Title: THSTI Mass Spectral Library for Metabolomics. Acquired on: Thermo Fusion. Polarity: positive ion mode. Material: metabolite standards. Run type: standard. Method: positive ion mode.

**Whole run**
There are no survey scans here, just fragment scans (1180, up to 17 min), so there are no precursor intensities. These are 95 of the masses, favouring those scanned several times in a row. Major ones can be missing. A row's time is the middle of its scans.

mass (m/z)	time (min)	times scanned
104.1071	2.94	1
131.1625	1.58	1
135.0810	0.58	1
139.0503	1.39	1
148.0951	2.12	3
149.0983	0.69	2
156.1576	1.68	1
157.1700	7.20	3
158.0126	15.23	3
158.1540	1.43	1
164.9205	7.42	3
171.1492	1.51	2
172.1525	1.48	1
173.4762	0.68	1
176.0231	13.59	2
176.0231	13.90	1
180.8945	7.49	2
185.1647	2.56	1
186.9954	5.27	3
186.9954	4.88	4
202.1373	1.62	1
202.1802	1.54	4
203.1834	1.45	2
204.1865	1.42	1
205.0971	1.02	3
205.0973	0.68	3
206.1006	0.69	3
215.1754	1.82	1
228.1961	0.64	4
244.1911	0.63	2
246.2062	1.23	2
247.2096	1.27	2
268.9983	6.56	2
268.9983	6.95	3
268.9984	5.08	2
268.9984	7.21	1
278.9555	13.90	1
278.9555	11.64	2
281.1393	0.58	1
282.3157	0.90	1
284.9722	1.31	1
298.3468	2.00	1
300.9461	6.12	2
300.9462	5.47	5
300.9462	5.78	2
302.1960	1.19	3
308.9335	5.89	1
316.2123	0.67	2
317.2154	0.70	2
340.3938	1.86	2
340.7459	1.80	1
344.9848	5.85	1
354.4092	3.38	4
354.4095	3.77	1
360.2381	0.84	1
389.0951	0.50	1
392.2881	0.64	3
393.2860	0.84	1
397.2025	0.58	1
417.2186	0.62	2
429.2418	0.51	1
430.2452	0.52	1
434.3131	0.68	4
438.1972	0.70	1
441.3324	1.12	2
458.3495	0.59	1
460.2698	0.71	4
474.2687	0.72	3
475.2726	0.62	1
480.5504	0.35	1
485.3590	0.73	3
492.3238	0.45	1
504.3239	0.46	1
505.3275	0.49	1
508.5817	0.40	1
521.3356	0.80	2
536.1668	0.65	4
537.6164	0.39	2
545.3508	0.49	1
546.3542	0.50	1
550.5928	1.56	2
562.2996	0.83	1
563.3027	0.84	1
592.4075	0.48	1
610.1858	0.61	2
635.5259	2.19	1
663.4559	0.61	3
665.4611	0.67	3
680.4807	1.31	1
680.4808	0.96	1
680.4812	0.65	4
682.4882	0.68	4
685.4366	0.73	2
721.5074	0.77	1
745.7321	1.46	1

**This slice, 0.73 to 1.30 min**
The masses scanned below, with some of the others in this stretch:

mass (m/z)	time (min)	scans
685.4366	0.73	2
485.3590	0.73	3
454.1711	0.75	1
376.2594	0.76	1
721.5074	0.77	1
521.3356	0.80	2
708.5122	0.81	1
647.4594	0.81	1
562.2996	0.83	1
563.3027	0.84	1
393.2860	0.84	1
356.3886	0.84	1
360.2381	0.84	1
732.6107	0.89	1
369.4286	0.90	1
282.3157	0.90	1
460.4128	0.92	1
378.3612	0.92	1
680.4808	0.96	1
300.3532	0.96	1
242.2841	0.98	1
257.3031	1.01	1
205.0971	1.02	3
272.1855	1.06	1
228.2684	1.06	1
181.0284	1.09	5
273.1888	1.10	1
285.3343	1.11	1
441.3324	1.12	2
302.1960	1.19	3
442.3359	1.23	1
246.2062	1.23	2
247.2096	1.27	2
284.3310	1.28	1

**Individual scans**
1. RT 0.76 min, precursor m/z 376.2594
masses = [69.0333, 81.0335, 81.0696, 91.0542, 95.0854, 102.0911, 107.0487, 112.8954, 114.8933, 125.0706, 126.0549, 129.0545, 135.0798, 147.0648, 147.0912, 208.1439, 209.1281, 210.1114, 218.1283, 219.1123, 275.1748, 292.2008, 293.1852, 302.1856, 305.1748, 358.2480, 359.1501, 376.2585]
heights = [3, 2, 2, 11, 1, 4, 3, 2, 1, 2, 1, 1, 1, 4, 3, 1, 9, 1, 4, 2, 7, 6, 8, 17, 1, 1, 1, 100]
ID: Tentatively CC(C)(C)C(=O)Nc1cc(NC(=O)C(C)(C)C)cc(NC(=O)C(C)(C)C)c1 or a related isomer (C21H33N3O3, [M+H]+). Confidence 0.51.
Possible structures for C21H33N3O3 [M+H]+ (probability): CC(C)(C)C(=O)Nc1cc(NC(=O)C(C)(C)C)cc(NC(=O)C(C)(C)C)c1: 42%; N-[3,5-bis(2-methylbutanoylamino)phenyl]-2-methylbutanamide, CCC(C)C(=O)Nc1cc(NC(=O)C(C)CC)cc(NC(=O)C(C)CC)c1: 5%; other: 53%
Peaks: 376.2585 precursor; 358.2480 C21H32N3O2+ (loss of H2O); 302.1856 C17H24N3O2+ (loss of C4H10O); 293.1852 C16H25N2O3+ (loss of C5H9N); 275.1748 C16H23N2O2+ (loss of C5H11NO); 219.1123 C12H15N2O2+ (loss of C9H19NO); 218.1283 C12H16N3O+ (loss of C9H18O2); 209.1281 C11H17N2O2+ (loss of C10H17NO); 208.1439 C11H18N3O+ (loss of C10H16O2); 147.0912 C9H11N2+; 135.0798 C9H11O+; 129.0545 C6H9O3+; 126.0549 C6H8NO2+; 125.0706 C6H9N2O+; 107.0487 C7H7O+; 102.0911 C5H12NO+; 95.0854 C7H11+; 91.0542 C7H7+; 81.0696 C6H9+; 81.0335 C5H5O+; 69.0333 C4H5O+

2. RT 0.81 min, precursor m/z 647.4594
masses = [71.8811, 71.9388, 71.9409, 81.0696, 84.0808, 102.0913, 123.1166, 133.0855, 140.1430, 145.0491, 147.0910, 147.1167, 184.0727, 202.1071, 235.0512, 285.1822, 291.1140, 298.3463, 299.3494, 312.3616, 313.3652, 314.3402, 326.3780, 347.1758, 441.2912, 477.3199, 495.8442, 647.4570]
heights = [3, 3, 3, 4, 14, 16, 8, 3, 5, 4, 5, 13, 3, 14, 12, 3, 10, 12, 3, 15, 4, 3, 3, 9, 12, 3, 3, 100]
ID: Small ions: 147.1167 C11H15+, 140.1430 C9H18N+, 133.0855 C6H13O3+, 123.1166 C9H15+, 102.0913 C5H12NO+, 84.0808 C5H10N+, 81.0696 C6H9+.

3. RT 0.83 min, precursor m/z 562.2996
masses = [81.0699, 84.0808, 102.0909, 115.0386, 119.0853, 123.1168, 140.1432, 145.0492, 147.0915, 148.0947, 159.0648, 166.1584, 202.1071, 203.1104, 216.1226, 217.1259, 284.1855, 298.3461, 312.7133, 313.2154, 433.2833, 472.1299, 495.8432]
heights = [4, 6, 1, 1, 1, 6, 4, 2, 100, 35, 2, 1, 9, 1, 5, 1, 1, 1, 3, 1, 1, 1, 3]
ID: Small ions: 147.0915 C9H11N2+, 123.1168 C9H15+, 84.0808 C5H10N+.

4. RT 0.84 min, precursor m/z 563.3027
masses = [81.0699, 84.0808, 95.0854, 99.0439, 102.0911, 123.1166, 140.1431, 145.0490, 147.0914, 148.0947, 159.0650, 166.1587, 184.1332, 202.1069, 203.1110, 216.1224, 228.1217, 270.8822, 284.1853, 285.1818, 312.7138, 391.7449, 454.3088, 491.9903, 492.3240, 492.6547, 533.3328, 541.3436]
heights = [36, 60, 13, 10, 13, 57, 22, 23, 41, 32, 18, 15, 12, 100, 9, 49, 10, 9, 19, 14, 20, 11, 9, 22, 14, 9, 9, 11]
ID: Small ions: 166.1587 C11H20N+, 147.0914 C9H11N2+, 140.1431 C9H18N+, 123.1166 C9H15+, 102.0911 C5H12NO+, 99.0439 C5H7O2+, 95.0854 C7H11+, 84.0808 C5H10N+, 81.0699 C6H9+.

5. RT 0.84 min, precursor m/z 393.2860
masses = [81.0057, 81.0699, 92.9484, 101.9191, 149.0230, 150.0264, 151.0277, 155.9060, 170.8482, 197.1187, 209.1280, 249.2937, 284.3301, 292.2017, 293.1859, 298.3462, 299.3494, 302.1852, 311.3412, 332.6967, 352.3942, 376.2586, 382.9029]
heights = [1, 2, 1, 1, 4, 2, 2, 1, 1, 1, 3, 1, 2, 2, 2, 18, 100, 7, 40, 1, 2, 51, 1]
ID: Comes out with scan 1, and together they fit one molecule, C21H33N3O3, as [M+H]+ there and [M+NH4]+ here. The ion is then C21H37N4O3+.

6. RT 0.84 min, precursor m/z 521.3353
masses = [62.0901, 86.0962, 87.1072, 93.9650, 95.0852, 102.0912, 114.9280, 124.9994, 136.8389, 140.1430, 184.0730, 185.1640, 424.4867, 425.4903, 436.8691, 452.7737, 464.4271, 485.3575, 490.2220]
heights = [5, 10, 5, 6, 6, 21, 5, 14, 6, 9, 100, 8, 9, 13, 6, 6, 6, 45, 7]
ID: Mass differences fit HCl to 485.3575. Small ions: 140.1430 C9H18N+, 102.0912 C5H12NO+, 95.0852 C7H11+, 86.0962 C5H12N+.

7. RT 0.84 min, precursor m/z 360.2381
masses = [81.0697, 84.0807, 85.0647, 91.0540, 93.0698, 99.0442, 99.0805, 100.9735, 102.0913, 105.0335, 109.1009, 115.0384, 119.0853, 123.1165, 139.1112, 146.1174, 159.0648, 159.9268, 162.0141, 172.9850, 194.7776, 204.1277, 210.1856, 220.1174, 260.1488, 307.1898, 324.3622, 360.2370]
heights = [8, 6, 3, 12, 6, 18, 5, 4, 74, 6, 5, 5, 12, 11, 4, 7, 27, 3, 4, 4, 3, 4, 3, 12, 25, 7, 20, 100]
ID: Tentative composition C18H34NO6+. Confidence 0.65.
Peaks: 360.2370 precursor; 307.1898 C18H27O4+ (loss of 2 H2O + NH3); 260.1488 C12H22NO5+ (loss of C6H12O); 220.1174 C9H18NO5+ (loss of C9H16O); 210.1856 C13H24NO+ (loss of C5H10O5); 159.0648 C7H11O4+; 146.1174 C7H16NO2+; 139.1112 C9H15O+; 123.1165 C9H15+; 119.0853 C9H11+; 115.0384 C5H7O3+; 109.1009 C8H13+; 105.0335 C7H5O+; 102.0913 C5H12NO+; 99.0805 C6H11O+; 99.0442 C5H7O2+; 93.0698 C7H9+; 91.0540 C7H7+; 85.0647 C5H9O+; 84.0807 C5H10N+; 81.0697 C6H9+

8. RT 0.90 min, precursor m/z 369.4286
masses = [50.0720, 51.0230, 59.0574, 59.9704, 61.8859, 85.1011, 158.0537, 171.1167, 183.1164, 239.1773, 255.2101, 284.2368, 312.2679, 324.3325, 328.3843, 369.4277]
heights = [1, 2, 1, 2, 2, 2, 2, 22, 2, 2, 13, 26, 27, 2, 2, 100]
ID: Small ions: 85.1011 C6H13+, 51.0230 C4H3+.

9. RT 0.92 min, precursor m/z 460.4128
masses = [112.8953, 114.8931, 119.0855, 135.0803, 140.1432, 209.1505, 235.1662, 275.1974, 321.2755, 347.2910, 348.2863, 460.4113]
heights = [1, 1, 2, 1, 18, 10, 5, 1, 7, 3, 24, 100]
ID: Small ions: 140.1432 C9H18N+, 119.0855 C9H11+.

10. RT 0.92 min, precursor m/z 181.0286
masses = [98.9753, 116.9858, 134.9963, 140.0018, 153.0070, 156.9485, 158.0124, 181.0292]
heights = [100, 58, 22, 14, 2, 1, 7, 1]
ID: Likely calcium adduct ion: CaC6H9N2O2+. Confidence 0.89.

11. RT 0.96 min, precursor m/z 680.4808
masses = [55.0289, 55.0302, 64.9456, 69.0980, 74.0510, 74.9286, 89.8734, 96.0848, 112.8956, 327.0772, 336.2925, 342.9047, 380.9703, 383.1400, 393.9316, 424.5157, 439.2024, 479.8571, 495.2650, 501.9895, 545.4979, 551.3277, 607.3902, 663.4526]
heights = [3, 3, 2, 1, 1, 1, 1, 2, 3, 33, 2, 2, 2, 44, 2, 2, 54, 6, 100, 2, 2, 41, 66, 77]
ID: Likely Tris(2,4-di-tert-butylphenyl)phosphate, CC(C)(C)c1ccc(OP(=O)(Oc2ccc(C(C)(C)C)cc2C(C)(C)C)Oc2ccc(C(C)(C)C)cc2C(C)(C)C)c(C(C)(C)C)c1 (C42H63O4P, [M+NH4]+). Confidence 0.83. Likely class: Organic phosphoric acids and derivatives.
Possible structures for C42H63O4P [M+NH4]+ (probability): Tris(2,4-di-tert-butylphenyl)phosphate, CC(C)(C)c1ccc(OP(=O)(Oc2ccc(C(C)(C)C)cc2C(C)(C)C)Oc2ccc(C(C)(C)C)cc2C(C)(C)C)c(C(C)(C)C)c1: 83%; other: 17%
Peaks: 663.4526 C42H64O4P+ (loss of NH3); 607.3902 C38H56O4P+ (loss of C4H11N); 551.3277 C34H48O4P+ (loss of C8H19N); 495.2650 C30H40O4P+ (loss of C12H27N); 439.2024 C26H32O4P+; 383.1400 C22H24O4P+; 327.0772 C18H16O4P+

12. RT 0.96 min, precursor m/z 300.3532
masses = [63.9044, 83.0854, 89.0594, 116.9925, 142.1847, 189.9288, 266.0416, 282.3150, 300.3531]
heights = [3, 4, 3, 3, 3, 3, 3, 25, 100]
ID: Small ions: 89.0594 C4H9O2+, 83.0854 C6H11+.

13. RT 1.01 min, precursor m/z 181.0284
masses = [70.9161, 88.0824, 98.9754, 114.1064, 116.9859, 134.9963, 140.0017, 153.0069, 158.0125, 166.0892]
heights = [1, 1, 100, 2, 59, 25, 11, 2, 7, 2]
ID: Likely calcium adduct ion: CaC6H9N2O2+. Confidence 0.89.

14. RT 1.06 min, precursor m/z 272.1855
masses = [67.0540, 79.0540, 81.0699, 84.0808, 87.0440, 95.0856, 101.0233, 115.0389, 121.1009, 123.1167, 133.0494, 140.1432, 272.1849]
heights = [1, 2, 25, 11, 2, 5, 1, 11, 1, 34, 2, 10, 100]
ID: Tentatively COC(=O)CCC(=O)OC1CC(C)(C)NC(C)(C)C1 or a related isomer (C14H25NO4, [M+H]+). Confidence 0.51.
Possible structures for C14H25NO4 [M+H]+ (probability): COC(=O)CCC(=O)OC1CC(C)(C)NC(C)(C)C1: 38%; CC1(C)CC(OC(=O)CCCC(=O)O)CC(C)(C)N1: 37%; other: 25%
Peaks: 272.1849 precursor; 140.1432 C9H18N+ (loss of C5H8O4); 133.0494 C5H9O4+ (loss of C9H17N); 123.1167 C9H15+ (loss of C5H11NO4); 115.0389 C5H7O3+ (loss of C9H19NO); 95.0856 C7H11+ (loss of C7H15NO4); 87.0440 C4H7O2+ (loss of C10H19NO2); 84.0808 C5H10N+ (loss of C9H16O4); 81.0699 C6H9+ (loss of C8H17NO4); 79.0540 C6H7+ (loss of C8H19NO4)

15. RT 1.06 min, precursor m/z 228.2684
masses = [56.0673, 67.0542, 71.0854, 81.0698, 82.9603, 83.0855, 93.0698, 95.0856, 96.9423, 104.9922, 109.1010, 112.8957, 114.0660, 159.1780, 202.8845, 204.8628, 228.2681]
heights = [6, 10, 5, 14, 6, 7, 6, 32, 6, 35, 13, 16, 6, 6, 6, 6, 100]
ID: Tentative composition C15H34N+. This spectrum alone may not be enough to confirm it.

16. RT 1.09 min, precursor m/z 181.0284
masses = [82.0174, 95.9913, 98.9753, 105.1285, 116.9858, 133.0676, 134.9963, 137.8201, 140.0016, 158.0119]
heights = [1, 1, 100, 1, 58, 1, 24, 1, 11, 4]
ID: Likely calcium adduct ion: CaC6H9N2O2+. Confidence 0.89.

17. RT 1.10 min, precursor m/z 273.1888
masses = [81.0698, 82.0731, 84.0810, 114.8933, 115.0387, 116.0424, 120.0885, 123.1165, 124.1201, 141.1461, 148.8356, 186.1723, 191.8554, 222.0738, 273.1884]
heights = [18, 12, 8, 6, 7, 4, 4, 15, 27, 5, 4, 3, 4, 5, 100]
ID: Ion formula C14H26NO4+; adduct and structure open. What was isolated is the M+1 isotope of that ion.

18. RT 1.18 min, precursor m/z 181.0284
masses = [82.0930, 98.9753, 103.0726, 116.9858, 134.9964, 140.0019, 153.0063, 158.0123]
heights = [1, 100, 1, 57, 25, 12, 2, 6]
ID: Likely calcium adduct ion: CaC6H9N2O2+. Confidence 0.89.

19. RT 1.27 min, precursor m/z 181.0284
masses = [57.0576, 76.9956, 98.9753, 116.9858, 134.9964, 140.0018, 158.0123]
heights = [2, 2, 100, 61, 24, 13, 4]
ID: Likely calcium adduct ion: CaC6H9N2O2+. Confidence 0.89.

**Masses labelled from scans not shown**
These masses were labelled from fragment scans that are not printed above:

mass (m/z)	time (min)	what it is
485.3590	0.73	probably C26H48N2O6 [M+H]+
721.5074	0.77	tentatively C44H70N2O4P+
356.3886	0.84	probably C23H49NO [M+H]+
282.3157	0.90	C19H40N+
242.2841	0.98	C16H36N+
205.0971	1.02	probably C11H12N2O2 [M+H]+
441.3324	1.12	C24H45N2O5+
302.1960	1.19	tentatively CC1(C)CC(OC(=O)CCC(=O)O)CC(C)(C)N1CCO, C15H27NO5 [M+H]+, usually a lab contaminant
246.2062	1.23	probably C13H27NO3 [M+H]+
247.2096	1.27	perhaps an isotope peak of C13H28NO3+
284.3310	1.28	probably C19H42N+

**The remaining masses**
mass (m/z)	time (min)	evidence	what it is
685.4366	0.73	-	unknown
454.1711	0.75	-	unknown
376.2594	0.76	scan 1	tentatively CC(C)(C)C(=O)Nc1cc(NC(=O)C(C)(C)C)cc(NC(=O)C(C)(C)C)c1 or an isomer, C21H33N3O3 [M+H]+, usually a lab contaminant
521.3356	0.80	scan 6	unknown
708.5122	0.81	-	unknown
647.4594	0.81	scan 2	unknown
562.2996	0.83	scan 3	unknown
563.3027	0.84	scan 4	unknown
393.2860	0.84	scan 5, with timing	probably [M+NH4]+ of the molecule that gives 376.2594 (C21H33N3O3), usually a lab contaminant
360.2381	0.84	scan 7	tentatively C18H34NO6+
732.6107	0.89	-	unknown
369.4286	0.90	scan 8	unknown
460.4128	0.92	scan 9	unknown
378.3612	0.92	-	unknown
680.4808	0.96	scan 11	likely Tris(2,4-di-tert-butylphenyl)phosphate, C42H63O4P [M+NH4]+, usually a lab contaminant
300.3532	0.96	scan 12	unknown
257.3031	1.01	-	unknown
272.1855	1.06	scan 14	tentatively COC(=O)CCC(=O)OC1CC(C)(C)NC(C)(C)C1 or an isomer, C14H25NO4 [M+H]+, usually a lab contaminant
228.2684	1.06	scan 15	tentatively C15H34N+
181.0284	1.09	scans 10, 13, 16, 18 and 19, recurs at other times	probably a calcium adduct ion (perhaps background, or a peak's tail)
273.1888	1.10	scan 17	perhaps an isotope peak of C14H26NO4+
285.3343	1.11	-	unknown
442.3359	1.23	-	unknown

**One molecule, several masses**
- At 0.76 min, 2 masses probably come from one molecule, tentatively CC(C)(C)C(=O)Nc1cc(NC(=O)C(C)(C)C)cc(NC(=O)C(C)(C)C)c1 or an isomer (C21H33N3O3), usually a lab contaminant: 376.2594 [M+H]+ and 393.2860 [M+NH4]+.